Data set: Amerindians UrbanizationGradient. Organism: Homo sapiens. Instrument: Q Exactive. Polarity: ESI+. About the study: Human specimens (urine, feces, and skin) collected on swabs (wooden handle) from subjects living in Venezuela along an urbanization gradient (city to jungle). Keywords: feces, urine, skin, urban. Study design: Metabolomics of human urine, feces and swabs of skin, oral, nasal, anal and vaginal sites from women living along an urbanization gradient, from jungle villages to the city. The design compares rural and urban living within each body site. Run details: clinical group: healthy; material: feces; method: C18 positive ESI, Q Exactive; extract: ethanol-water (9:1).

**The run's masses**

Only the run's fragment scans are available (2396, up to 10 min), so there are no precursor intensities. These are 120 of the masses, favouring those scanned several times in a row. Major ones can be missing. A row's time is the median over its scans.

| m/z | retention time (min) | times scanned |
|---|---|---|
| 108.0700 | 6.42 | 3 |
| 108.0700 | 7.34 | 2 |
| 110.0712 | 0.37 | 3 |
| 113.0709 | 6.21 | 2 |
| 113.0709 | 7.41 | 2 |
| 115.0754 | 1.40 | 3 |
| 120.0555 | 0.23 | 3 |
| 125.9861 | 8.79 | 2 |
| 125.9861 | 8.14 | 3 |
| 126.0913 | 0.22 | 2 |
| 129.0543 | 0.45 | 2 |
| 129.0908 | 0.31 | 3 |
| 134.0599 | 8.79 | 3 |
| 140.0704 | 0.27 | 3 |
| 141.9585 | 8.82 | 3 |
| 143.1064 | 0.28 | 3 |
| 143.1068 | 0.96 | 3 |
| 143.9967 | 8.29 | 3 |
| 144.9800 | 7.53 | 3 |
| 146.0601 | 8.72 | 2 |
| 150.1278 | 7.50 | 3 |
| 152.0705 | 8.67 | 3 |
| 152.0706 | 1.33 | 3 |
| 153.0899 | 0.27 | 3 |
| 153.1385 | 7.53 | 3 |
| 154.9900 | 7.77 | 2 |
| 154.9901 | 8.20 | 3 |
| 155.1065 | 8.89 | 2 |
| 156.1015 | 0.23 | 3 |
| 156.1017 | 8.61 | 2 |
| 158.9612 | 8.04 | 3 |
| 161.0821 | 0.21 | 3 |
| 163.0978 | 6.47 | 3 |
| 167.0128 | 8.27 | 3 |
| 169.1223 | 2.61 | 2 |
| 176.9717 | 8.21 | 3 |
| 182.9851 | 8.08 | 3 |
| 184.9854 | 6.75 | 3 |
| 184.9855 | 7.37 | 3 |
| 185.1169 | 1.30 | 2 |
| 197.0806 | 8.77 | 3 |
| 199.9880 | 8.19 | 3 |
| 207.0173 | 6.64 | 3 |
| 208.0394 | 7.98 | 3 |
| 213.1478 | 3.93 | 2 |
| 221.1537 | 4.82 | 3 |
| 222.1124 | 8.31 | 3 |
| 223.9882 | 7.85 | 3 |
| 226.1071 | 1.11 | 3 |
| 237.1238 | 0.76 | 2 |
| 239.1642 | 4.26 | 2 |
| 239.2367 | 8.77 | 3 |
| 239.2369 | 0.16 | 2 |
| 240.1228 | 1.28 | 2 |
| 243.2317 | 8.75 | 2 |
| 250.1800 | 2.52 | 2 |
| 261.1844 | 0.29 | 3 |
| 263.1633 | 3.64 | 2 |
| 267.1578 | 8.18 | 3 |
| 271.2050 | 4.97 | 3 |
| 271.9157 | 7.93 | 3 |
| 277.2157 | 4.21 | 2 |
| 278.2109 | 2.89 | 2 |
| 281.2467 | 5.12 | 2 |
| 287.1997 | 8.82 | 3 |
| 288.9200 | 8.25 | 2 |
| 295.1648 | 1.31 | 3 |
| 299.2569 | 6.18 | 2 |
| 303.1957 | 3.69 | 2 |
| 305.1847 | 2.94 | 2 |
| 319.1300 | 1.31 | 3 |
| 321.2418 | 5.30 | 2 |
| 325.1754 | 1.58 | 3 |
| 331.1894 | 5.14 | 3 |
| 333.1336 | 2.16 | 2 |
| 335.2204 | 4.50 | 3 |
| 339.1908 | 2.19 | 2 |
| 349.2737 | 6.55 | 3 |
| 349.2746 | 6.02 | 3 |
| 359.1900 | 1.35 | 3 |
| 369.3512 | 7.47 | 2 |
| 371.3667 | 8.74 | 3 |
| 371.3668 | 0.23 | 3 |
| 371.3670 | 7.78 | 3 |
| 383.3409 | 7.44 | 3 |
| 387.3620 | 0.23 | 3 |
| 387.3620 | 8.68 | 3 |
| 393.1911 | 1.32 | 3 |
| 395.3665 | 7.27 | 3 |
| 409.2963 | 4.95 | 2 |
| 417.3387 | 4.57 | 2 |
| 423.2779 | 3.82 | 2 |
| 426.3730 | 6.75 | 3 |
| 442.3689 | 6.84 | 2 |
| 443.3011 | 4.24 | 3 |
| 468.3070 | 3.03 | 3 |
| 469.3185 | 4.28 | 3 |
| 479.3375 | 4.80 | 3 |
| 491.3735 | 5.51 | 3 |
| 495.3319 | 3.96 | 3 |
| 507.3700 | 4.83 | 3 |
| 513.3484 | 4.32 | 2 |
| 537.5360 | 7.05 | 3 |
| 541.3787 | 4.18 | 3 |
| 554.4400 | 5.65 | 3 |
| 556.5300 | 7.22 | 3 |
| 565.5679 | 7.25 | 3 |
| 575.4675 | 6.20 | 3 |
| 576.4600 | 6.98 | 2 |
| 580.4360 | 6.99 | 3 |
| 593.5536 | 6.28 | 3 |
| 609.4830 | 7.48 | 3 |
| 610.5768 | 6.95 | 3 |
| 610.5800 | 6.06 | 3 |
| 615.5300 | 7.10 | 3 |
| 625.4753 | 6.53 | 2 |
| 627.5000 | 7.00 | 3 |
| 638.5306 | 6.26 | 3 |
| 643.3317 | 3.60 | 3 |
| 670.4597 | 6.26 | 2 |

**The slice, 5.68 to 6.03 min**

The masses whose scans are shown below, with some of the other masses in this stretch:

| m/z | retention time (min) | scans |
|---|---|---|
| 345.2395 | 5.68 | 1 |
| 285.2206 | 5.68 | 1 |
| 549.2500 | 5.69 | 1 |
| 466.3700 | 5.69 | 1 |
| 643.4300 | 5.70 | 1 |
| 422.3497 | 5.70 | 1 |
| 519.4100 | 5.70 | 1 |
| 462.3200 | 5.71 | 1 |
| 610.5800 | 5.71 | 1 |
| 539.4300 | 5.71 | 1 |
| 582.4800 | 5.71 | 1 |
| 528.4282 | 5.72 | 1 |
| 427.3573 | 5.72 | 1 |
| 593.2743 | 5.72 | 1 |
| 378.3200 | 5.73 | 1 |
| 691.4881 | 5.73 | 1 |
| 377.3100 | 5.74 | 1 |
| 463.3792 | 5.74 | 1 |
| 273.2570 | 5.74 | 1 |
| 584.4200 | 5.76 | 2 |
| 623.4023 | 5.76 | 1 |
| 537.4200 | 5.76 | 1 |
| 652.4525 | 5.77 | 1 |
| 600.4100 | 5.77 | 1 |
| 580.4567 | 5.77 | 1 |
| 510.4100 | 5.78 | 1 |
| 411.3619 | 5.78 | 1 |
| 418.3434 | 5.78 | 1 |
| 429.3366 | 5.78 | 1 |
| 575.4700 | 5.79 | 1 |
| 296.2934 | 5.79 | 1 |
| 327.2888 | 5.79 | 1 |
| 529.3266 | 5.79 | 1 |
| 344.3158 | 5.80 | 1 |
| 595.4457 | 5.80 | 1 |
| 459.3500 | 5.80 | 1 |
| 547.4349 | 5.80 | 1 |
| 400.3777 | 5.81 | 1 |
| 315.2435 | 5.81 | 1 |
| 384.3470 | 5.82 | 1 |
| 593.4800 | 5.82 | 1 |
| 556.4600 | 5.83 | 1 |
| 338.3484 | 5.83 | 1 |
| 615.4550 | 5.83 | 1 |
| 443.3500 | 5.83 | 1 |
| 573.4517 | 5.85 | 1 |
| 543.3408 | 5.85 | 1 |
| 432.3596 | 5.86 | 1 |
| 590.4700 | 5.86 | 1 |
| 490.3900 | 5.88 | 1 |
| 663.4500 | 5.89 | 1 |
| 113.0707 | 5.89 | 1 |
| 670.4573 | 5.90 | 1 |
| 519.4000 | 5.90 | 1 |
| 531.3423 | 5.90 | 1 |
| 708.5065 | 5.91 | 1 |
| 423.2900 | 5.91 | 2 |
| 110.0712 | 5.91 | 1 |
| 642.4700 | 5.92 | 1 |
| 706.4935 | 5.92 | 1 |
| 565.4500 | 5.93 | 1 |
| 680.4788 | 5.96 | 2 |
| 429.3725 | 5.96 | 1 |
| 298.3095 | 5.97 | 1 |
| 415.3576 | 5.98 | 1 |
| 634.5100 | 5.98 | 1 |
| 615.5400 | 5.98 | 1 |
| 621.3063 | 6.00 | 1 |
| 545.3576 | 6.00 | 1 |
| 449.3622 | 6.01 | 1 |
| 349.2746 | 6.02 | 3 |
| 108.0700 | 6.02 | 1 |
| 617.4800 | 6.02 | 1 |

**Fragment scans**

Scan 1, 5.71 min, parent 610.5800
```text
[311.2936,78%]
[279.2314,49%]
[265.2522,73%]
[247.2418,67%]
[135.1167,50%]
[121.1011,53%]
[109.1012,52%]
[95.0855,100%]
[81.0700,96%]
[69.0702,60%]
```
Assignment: Tentatively 2-[(Z)-octadec-9-enoyl]oxyethyl octadecanoate, CCCCCCCCC=CCCCCCCCC(=O)OCCOC(=O)CCCCCCCCCCCCCCCCC or a related isomer (C38H72O4, [M+NH4]+).
Peak assignments: m/z 311.2936 C20H39O2+ | m/z 279.2314 C18H31O2+ | m/z 265.2522 C18H33O+ | m/z 247.2418 C18H31+ | m/z 135.1167 C10H15+ | m/z 109.1012 C8H13+ | m/z 95.0855 C7H11+ | m/z 81.0700 C6H9+ | m/z 69.0702 C5H9+

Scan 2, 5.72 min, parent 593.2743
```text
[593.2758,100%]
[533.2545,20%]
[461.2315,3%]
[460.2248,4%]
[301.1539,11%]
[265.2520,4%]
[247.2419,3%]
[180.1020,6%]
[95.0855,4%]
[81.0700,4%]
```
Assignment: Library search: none. No formula scored well. Losses from the precursor: C2H4O2 to 533.2545, C5H8O4 to 461.2315. Fragments with one fitting formula: 95.0855 C7H11+, 81.0700 C6H9+.

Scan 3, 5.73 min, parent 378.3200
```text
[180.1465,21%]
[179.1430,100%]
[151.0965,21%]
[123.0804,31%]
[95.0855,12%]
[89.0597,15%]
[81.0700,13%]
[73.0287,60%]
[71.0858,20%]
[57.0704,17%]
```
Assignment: C20H44NO5+; most likely C20H40O5 as [M+NH4]+. No structure assigned. A better scan would help confirm this.
Candidates for C20H40O5 [M+NH4]+, with the chance of each: CCCCCCCCCCCCCOCCOCCOCCOC=O (in silico) 0.15 | other 0.85
Peak assignments: m/z 179.1430 C12H19O+ | m/z 151.0965 C6H15O4+ | m/z 123.0804 C8H11O+ | m/z 95.0855 C7H11+ | m/z 81.0700 C6H9+ | m/z 73.0287 C3H5O2+ | m/z 71.0858 C5H11+ | m/z 57.0704 C4H9+

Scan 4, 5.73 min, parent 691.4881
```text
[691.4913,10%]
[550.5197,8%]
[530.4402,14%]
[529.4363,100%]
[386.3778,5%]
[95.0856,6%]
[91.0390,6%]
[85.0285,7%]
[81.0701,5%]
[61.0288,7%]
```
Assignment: Tentative composition C39H67N2O8+.
Peak assignments: m/z 691.4913 C39H67N2O8+ precursor | m/z 529.4363 C33H57N2O3+ | m/z 386.3778 C27H48N+ | m/z 95.0856 C7H11+ | m/z 91.0390 C3H7O3+ | m/z 85.0285 C4H5O2+ | m/z 81.0701 C6H9+ | m/z 61.0288 C2H5O2+

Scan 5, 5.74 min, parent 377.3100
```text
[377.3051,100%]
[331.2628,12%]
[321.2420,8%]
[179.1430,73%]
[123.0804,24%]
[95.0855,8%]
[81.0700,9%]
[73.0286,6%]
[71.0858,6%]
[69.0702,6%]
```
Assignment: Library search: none. Candidate ion formulas, none certain: C21H45O3S+ 0.10. Fragments with one fitting formula: 95.0855 C7H11+, 81.0700 C6H9+, 73.0286 C3H5O2+, 71.0858 C5H11+, 69.0702 C5H9+.

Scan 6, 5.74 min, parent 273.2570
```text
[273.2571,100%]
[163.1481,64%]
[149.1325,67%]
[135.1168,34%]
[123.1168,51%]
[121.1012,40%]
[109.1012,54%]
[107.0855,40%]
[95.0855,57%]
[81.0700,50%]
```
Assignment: The ion is C20H33+.
Peak assignments: m/z 273.2571 C20H33+ precursor | m/z 163.1481 C12H19+ | m/z 149.1325 C11H17+ | m/z 135.1168 C10H15+ | m/z 123.1168 C9H15+ | m/z 109.1012 C8H13+ | m/z 107.0855 C8H11+ | m/z 95.0855 C7H11+ | m/z 81.0700 C6H9+

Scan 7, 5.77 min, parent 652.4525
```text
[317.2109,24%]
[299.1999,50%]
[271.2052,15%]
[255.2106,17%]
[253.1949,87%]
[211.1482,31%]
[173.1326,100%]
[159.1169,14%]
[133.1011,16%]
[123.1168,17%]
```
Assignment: C40H62NO6+; most likely C40H58O6 as [M+NH4]+. No structure assigned.
Peak assignments: m/z 317.2109 C20H29O3+ | m/z 299.1999 C20H27O2+ | m/z 271.2052 C19H27O+ | m/z 255.2106 C19H27+ | m/z 253.1949 C19H25+ | m/z 211.1482 C16H19+ | m/z 173.1326 C13H17+ | m/z 159.1169 C12H15+ | m/z 133.1011 C10H13+ | m/z 123.1168 C9H15+

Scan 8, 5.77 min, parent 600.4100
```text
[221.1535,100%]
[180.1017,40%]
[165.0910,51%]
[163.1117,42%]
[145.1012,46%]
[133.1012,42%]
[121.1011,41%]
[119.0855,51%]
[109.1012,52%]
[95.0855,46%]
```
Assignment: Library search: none. Candidate ion formulas, none certain: C32H58NO9+ 0.34. Fragments with one fitting formula: 145.1012 C11H13+, 133.1012 C10H13+, 119.0855 C9H11+, 109.1012 C8H13+, 95.0855 C7H11+.

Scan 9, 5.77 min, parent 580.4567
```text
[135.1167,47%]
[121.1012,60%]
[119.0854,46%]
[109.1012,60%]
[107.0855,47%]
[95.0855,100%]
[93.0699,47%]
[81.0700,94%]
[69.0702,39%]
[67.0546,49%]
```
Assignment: Tentative composition C32H63NNaO6+. Another ion of the same compound would help confirm this.
Peak assignments: m/z 135.1167 C10H15+ | m/z 119.0854 C9H11+ | m/z 109.1012 C8H13+ | m/z 107.0855 C8H11+ | m/z 95.0855 C7H11+ | m/z 93.0699 C7H9+ | m/z 81.0700 C6H9+ | m/z 69.0702 C5H9+ | m/z 67.0546 C5H7+

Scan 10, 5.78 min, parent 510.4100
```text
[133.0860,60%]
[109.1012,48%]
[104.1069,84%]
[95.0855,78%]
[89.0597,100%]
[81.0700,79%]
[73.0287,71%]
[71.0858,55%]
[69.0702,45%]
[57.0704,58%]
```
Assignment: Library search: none. No formula scored well. Fragments with one fitting formula: 109.1012 C8H13+, 104.1069 C5H14NO+, 95.0855 C7H11+, 89.0597 C4H9O2+, 81.0700 C6H9+, 73.0287 C3H5O2+, 71.0858 C5H11+, 69.0702 C5H9+, 57.0704 C4H9+.

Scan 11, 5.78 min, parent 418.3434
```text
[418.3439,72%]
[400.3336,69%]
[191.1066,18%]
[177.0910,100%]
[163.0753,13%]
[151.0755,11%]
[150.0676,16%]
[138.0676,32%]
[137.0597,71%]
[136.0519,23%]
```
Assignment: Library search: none. Candidate ion formulas, none certain: C25H44N3O2+ 0.84. If right, neutral C25H43N3O2, [M+H]+. Under C25H44N3O2+: assigned ions: 400.3336 C25H42N3O+, 191.1066 C12H15O2+, 177.0910 C11H13O2+, 163.0753 C10H11O2+, 151.0755 C9H11O2+, 137.0597 C8H9O2+. Losses from the precursor: H2O to 400.3336.

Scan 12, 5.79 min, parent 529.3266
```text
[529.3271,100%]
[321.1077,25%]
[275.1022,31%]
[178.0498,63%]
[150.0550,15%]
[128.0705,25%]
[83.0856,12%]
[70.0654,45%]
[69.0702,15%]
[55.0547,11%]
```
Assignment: Tentative composition C30H45N2O6+. Class: Carboxylic acids and derivatives.
Peak assignments: m/z 529.3271 C30H45N2O6+ precursor | m/z 321.1077 C15H17N2O6+ | m/z 275.1022 C14H15N2O4+ | m/z 178.0498 C9H8NO3+ | m/z 150.0550 C8H8NO2+ | m/z 128.0705 C6H10NO2+ | m/z 83.0856 C6H11+ | m/z 70.0654 C4H8N+ | m/z 69.0702 C5H9+ | m/z 55.0547 C4H7+

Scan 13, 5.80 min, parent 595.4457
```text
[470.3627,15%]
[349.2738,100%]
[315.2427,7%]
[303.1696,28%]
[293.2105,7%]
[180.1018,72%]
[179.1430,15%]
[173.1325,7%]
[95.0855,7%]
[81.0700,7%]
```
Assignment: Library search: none. Candidate ion formulas, none certain: C37H59N2O4+ 0.18. Fragments with one fitting formula: 173.1325 C13H17+, 95.0855 C7H11+, 81.0700 C6H9+.

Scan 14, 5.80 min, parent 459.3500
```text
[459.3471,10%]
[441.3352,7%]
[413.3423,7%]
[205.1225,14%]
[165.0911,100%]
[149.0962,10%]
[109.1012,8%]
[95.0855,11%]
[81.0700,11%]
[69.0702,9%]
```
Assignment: C29H47O4+; most likely C29H46O4 as [M+H]+. No structure assigned. Class: Prenol lipids.
Candidates for C29H46O4 [M+H]+, with the chance of each: CC(=CCCC(C)CCCC(C)CCCC1(C)CCc2c(C)c(O)c(C)c(C)c2O1)C(=O)O (in silico) 0.14 | Cc1c(C)c2c(c(C=O)c1O)CCC(C)(C(=O)CCC(C)CCCC(C)CCCC(C)C)O2 0.10 | other 0.76
Peak assignments: m/z 459.3471 C29H47O4+ precursor | m/z 441.3352 C29H45O3+ (loss of H2O) | m/z 413.3423 C28H45O2+ (loss of CH2O2) | m/z 205.1225 C13H17O2+ | m/z 165.0911 C10H13O2+ | m/z 149.0962 C10H13O+ | m/z 109.1012 C8H13+ | m/z 95.0855 C7H11+ | m/z 81.0700 C6H9+ | m/z 69.0702 C5H9+

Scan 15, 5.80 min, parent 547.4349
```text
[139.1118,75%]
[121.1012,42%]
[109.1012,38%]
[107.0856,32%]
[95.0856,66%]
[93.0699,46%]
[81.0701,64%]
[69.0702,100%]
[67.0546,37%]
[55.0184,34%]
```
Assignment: Precursor ion composition C34H59O5+; no structure assigned.
Peak assignments: m/z 139.1118 C9H15O+ | m/z 109.1012 C8H13+ | m/z 107.0856 C8H11+ | m/z 95.0856 C7H11+ | m/z 93.0699 C7H9+ | m/z 81.0701 C6H9+ | m/z 69.0702 C5H9+ | m/z 67.0546 C5H7+ | m/z 55.0184 C3H3O+

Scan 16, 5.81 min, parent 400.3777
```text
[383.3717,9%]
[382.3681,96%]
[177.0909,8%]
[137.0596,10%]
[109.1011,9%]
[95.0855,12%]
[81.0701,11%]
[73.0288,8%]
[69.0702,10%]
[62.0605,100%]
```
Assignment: C24H50NO3+; most likely C24H49NO3 as [M+H]+. No structure assigned.
Candidates for C24H49NO3 [M+H]+, with the chance of each: O=C(CCCCCCCCCCCCCCCCCCCCCO)NCCO (in silico) 0.14 | CCCCCCCCCCCCCCCCCCCC(O)CC(=O)NCCO (in silico) 0.05 | CCCCCCC(O)CCCCCCCCCCCCCCC(=O)NCCO (in silico) 0.03 | other 0.78
Peak assignments: m/z 382.3681 C24H48NO2+ (loss of H2O) | m/z 109.1011 C8H13+ | m/z 95.0855 C7H11+ | m/z 81.0701 C6H9+ | m/z 73.0288 C3H5O2+ | m/z 69.0702 C5H9+ | m/z 62.0605 C2H8NO+

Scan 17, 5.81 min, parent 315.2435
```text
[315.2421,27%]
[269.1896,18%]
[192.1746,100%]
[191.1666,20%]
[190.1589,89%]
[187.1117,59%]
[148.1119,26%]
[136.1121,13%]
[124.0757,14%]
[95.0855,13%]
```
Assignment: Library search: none. Candidate ion formulas, none certain: C20H31N2O+ 0.26. Fragments with one fitting formula: 148.1119 C10H14N+, 136.1121 C9H14N+, 95.0855 C7H11+.

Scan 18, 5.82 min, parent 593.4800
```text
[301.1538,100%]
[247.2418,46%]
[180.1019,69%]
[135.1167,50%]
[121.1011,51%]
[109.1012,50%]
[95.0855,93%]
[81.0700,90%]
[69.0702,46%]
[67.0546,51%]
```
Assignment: Tentative composition C36H65O6+. A better scan would help confirm this.
Peak assignments: m/z 247.2418 C18H31+ | m/z 135.1167 C10H15+ | m/z 109.1012 C8H13+ | m/z 95.0855 C7H11+ | m/z 81.0700 C6H9+ | m/z 69.0702 C5H9+ | m/z 67.0546 C5H7+

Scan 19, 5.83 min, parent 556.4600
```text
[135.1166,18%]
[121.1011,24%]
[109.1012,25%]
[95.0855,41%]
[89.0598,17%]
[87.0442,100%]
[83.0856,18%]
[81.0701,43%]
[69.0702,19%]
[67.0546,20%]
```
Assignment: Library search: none. No formula scored well. Fragments with one fitting formula: 135.1166 C10H15+, 109.1012 C8H13+, 95.0855 C7H11+, 89.0598 C4H9O2+, 87.0442 C4H7O2+, 83.0856 C6H11+, 81.0701 C6H9+, 69.0702 C5H9+, 67.0546 C5H7+.

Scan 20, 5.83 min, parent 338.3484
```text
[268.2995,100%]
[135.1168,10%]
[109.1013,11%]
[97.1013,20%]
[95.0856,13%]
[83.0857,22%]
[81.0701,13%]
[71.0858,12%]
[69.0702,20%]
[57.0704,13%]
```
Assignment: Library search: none. No formula scored well. Fragments with one fitting formula: 135.1168 C10H15+, 109.1013 C8H13+, 97.1013 C7H13+, 95.0856 C7H11+, 83.0857 C6H11+, 81.0701 C6H9+, 71.0858 C5H11+, 69.0702 C5H9+, 57.0704 C4H9+.

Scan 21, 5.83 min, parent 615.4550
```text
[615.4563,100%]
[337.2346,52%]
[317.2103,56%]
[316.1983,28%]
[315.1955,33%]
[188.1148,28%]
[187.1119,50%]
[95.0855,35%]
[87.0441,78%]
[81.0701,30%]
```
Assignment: Tentative composition C36H64NaO6+. A better scan would help confirm this.
Peak assignments: m/z 615.4563 C36H64NaO6+ precursor | m/z 337.2346 C18H34NaO4+ | m/z 187.1119 C13H15O+ | m/z 95.0855 C7H11+ | m/z 87.0441 C4H7O2+ | m/z 81.0701 C6H9+

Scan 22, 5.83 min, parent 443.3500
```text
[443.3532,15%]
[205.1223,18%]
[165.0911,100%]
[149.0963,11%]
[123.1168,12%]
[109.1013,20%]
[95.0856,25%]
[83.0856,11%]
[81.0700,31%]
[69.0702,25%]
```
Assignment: The ion is C29H47O3+. Class: Prenol lipids.
Candidates, with the chance of each: 13'-carboxy-alpha-tocopherol, Cc1c(C)c2c(c(C)c1O)CCC(C)(CCCC(C)CCCC(C)CCCC(C)C(=O)O)O2 as [M+H-H2O]+ 0.17 | CC(C)=CCCC(C)=CCCC(C)=CCCC(C)(O)CCc1c(C)c(O)c(C)c(C)c1O as [M+H]+ 0.06 | CC(C=O)=CCCC(C)CCCC(C)CCCC1(C)CCc2c(C)c(O)c(C)c(C)c2O1 as [M+H]+ (in silico) 0.04 | other 0.73
Peak assignments: m/z 443.3532 C29H47O3+ precursor | m/z 205.1223 C13H17O2+ | m/z 165.0911 C10H13O2+ | m/z 149.0963 C10H13O+ | m/z 123.1168 C9H15+ | m/z 109.1013 C8H13+ | m/z 95.0856 C7H11+ | m/z 83.0856 C6H11+ | m/z 81.0700 C6H9+ | m/z 69.0702 C5H9+

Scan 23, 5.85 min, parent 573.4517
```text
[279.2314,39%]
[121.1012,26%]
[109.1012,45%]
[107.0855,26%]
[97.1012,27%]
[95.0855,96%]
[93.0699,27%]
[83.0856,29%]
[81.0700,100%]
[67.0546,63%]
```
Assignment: Tentative composition C34H62NaO5+. This spectrum alone may not be enough to confirm it.
Peak assignments: m/z 109.1012 C8H13+ | m/z 107.0855 C8H11+ | m/z 97.1012 C7H13+ | m/z 95.0855 C7H11+ | m/z 93.0699 C7H9+ | m/z 83.0856 C6H11+ | m/z 81.0700 C6H9+ | m/z 67.0546 C5H7+

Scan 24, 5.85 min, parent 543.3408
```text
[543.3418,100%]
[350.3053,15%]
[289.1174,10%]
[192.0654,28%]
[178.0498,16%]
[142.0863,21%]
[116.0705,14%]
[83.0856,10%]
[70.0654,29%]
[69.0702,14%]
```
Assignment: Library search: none. Candidate ion formulas, none certain: C31H47N2O6+ 0.10. Fragments with one fitting formula: 116.0705 C5H10NO2+, 83.0856 C6H11+, 70.0654 C4H8N+, 69.0702 C5H9+.

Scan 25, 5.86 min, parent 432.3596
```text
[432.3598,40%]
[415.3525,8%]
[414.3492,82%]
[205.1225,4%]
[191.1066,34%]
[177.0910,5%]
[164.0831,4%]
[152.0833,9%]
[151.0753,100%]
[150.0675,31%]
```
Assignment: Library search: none. Candidate ion formulas, none certain: C26H46N3O2+ 0.73. If right, neutral C26H45N3O2, [M+H]+. Under C26H46N3O2+: assigned product ions: 414.3492 C26H44N3O+, 191.1066 C12H15O2+, 177.0910 C11H13O2+, 151.0753 C9H11O2+. Losses from the precursor: H2O to 414.3492.

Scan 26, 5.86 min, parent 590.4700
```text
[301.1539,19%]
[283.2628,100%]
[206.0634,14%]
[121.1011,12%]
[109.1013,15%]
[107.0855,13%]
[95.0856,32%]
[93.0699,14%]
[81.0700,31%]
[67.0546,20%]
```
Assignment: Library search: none. No formula scored well. Fragments with one fitting formula: 109.1013 C8H13+, 107.0855 C8H11+, 95.0856 C7H11+, 93.0699 C7H9+, 81.0700 C6H9+, 67.0546 C5H7+.

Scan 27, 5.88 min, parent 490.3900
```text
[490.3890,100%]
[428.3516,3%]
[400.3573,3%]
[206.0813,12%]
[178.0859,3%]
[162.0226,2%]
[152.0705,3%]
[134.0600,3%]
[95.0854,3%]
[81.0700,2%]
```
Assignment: The ion is C30H52NO4+.
Peak assignments: m/z 490.3890 C30H52NO4+ precursor | m/z 428.3516 C28H46NO2+ (loss of C2H6O2) | m/z 400.3573 C27H46NO+ (loss of C3H6O3) | m/z 206.0813 C11H12NO3+ | m/z 178.0859 C10H12NO2+ | m/z 152.0705 C8H10NO2+ | m/z 134.0600 C8H8NO+ | m/z 95.0854 C7H11+ | m/z 81.0700 C6H9+

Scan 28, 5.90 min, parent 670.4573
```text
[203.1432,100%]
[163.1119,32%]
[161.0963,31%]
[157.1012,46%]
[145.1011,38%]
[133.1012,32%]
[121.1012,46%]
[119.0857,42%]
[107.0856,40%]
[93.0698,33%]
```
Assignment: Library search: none. No formula scored well. Fragments with one fitting formula: 157.1012 C12H13+, 145.1011 C11H13+, 133.1012 C10H13+, 119.0857 C9H11+, 107.0856 C8H11+, 93.0698 C7H9+.

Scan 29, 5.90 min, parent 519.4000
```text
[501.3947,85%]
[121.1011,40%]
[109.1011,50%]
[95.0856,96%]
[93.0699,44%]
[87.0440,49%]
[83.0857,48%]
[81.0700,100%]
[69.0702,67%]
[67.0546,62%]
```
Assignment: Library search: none. Candidate ion formulas, none certain: C32H55O5+ 0.25. Fragments with one fitting formula: 109.1011 C8H13+, 95.0856 C7H11+, 93.0699 C7H9+, 87.0440 C4H7O2+, 83.0857 C6H11+, 81.0700 C6H9+, 69.0702 C5H9+, 67.0546 C5H7+.

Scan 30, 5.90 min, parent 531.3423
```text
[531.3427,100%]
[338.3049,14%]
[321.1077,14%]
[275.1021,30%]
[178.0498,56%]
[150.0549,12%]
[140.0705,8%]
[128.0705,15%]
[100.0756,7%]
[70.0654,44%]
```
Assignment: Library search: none. Candidate ion formulas, none certain: C30H47N2O6+ 0.21. Fragments with one fitting formula: 70.0654 C4H8N+.

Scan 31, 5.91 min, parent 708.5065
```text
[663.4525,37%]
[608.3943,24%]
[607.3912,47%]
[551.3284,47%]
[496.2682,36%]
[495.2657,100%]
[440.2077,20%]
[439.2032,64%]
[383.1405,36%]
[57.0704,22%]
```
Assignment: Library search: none. Candidate ion formulas, none certain: C37H76NO7P2+ 0.12. Losses from the precursor: C2H7N to 663.4525. Fragments with one fitting formula: 57.0704 C4H9+.

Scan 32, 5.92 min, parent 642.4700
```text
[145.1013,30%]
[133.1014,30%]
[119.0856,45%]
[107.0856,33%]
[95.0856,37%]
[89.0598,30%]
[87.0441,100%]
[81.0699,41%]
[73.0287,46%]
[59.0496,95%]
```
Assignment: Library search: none. No formula scored well. Fragments with one fitting formula: 145.1013 C11H13+, 133.1014 C10H13+, 119.0856 C9H11+, 107.0856 C8H11+, 95.0856 C7H11+, 89.0598 C4H9O2+, 87.0441 C4H7O2+, 81.0699 C6H9+, 73.0287 C3H5O2+, 59.0496 C3H7O+.

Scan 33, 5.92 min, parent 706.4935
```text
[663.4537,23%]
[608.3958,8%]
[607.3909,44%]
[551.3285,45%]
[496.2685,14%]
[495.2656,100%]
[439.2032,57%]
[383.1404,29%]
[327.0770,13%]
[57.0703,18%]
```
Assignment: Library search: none. Candidate ion formulas, none certain: C37H74NO7P2+ 0.15. Fragments with one fitting formula: 57.0703 C4H9+.

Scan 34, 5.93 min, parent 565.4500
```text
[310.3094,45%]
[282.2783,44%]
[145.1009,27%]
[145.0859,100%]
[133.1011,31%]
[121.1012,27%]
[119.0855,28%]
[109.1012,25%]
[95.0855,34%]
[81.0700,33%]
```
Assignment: Tentative composition C34H61O6+. Another ion of the same compound would help confirm this.
Peak assignments: m/z 145.1009 C11H13+ | m/z 145.0859 C7H13O3+ | m/z 133.1011 C10H13+ | m/z 119.0855 C9H11+ | m/z 109.1012 C8H13+ | m/z 95.0855 C7H11+ | m/z 81.0700 C6H9+

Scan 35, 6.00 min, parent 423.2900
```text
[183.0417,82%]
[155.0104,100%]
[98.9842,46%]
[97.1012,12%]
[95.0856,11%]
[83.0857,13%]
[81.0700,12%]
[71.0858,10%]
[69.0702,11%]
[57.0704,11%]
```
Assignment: Likely the lipid LPA O-18:1 (C21H43O6P, [M+H]+).
Peak assignments: m/z 183.0417 C5H12O5P+ | m/z 155.0104 C3H8O5P+ | m/z 98.9842 H4O4P+ | m/z 97.1012 C7H13+ | m/z 95.0856 C7H11+ | m/z 83.0857 C6H11+ | m/z 81.0700 C6H9+ | m/z 71.0858 C5H11+ | m/z 69.0702 C5H9+ | m/z 57.0704 C4H9+

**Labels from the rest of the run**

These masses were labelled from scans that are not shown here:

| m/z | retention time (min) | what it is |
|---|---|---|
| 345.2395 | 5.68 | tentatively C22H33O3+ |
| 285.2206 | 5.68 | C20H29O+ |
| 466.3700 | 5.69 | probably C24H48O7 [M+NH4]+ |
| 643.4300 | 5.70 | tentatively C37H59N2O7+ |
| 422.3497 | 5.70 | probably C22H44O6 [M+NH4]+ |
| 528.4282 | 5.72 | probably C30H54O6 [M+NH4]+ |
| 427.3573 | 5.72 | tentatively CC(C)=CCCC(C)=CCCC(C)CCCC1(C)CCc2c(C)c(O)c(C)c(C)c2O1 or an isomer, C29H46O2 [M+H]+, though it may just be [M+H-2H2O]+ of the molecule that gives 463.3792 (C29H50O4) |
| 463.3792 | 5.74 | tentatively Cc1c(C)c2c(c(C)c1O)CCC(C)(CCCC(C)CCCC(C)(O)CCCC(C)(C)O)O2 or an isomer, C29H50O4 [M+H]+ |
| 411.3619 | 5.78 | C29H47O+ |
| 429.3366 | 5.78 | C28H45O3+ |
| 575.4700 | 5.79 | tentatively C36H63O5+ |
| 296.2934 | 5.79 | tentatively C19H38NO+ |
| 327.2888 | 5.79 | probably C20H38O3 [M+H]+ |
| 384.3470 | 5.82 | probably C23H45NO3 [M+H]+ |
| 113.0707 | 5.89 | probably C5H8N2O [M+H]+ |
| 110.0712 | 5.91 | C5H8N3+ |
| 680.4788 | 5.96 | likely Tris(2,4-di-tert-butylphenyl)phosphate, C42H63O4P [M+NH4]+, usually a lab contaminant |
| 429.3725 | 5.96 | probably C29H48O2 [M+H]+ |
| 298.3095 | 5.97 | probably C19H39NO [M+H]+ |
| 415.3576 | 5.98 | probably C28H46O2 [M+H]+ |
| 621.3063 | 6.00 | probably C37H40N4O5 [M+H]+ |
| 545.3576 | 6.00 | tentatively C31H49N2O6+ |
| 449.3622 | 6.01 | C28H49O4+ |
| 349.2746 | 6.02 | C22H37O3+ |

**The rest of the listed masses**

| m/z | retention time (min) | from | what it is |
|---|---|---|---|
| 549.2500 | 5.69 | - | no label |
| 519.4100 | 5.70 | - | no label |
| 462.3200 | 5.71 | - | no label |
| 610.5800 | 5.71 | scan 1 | tentatively 2-[(Z)-octadec-9-enoyl]oxyethyl octadecanoate or an isomer, C38H72O4 [M+NH4]+, usually a lab contaminant |
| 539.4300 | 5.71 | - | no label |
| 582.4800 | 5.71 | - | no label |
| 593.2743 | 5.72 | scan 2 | no label |
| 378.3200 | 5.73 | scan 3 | probably C20H40O5 [M+NH4]+ |
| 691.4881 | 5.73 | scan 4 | tentatively C39H67N2O8+ |
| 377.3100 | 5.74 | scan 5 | no label |
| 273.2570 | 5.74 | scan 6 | C20H33+ |
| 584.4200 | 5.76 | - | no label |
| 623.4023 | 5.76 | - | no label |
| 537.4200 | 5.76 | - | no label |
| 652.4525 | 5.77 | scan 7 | probably C40H58O6 [M+NH4]+ |
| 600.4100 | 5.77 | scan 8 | no label |
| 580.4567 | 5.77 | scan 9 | tentatively C32H63NNaO6+ |
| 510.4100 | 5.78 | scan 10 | no label |
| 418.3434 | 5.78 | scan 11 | no label |
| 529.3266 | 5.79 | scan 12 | tentatively C30H45N2O6+ |
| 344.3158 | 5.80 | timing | probably [M+NH4]+ of the molecule that gives 327.2888 (C20H38O3) |
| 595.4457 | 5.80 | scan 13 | no label |
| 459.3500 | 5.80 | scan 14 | probably C29H46O4 [M+H]+ |
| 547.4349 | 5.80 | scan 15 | C34H59O5+ |
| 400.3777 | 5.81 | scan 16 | probably C24H49NO3 [M+H]+ |
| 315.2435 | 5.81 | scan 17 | no label |
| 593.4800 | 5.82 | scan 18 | tentatively C36H65O6+ |
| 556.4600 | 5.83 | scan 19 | no label |
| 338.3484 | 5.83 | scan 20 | no label |
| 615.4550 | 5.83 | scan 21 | tentatively C36H64NaO6+ |
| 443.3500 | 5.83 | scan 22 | C29H47O3+ |
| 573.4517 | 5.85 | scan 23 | tentatively C34H62NaO5+ |
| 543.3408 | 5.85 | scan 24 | no label |
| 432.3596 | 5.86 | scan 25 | no label |
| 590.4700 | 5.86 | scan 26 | no label |
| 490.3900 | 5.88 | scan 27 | C30H52NO4+ |
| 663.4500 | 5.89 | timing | probably [M+H]+ of the molecule that gives 680.4788 (likely Tris(2,4-di-tert-butylphenyl)phosphate), usually a lab contaminant |
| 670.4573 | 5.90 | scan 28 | no label |
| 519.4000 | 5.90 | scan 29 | no label |
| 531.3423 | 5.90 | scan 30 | no label |
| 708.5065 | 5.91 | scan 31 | no label |
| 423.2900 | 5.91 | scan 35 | likely LPA O-18:1, C21H43O6P [M+H]+ |
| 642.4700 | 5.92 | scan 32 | no label |
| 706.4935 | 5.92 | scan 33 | no label |
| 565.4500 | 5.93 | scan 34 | tentatively C34H61O6+ |
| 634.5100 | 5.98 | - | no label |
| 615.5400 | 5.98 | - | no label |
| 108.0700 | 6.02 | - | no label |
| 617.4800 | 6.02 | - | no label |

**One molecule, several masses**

- At 5.79 min, 2 masses probably come from one molecule, C20H38O3: 327.2888 [M+H]+ and 344.3158 [M+NH4]+.
- At 5.96 min, 2 masses probably come from one molecule, likely Tris(2,4-di-tert-butylphenyl)phosphate (C42H63O4P), usually a lab contaminant: 680.4788 [M+NH4]+ and 663.4500 [M+H]+.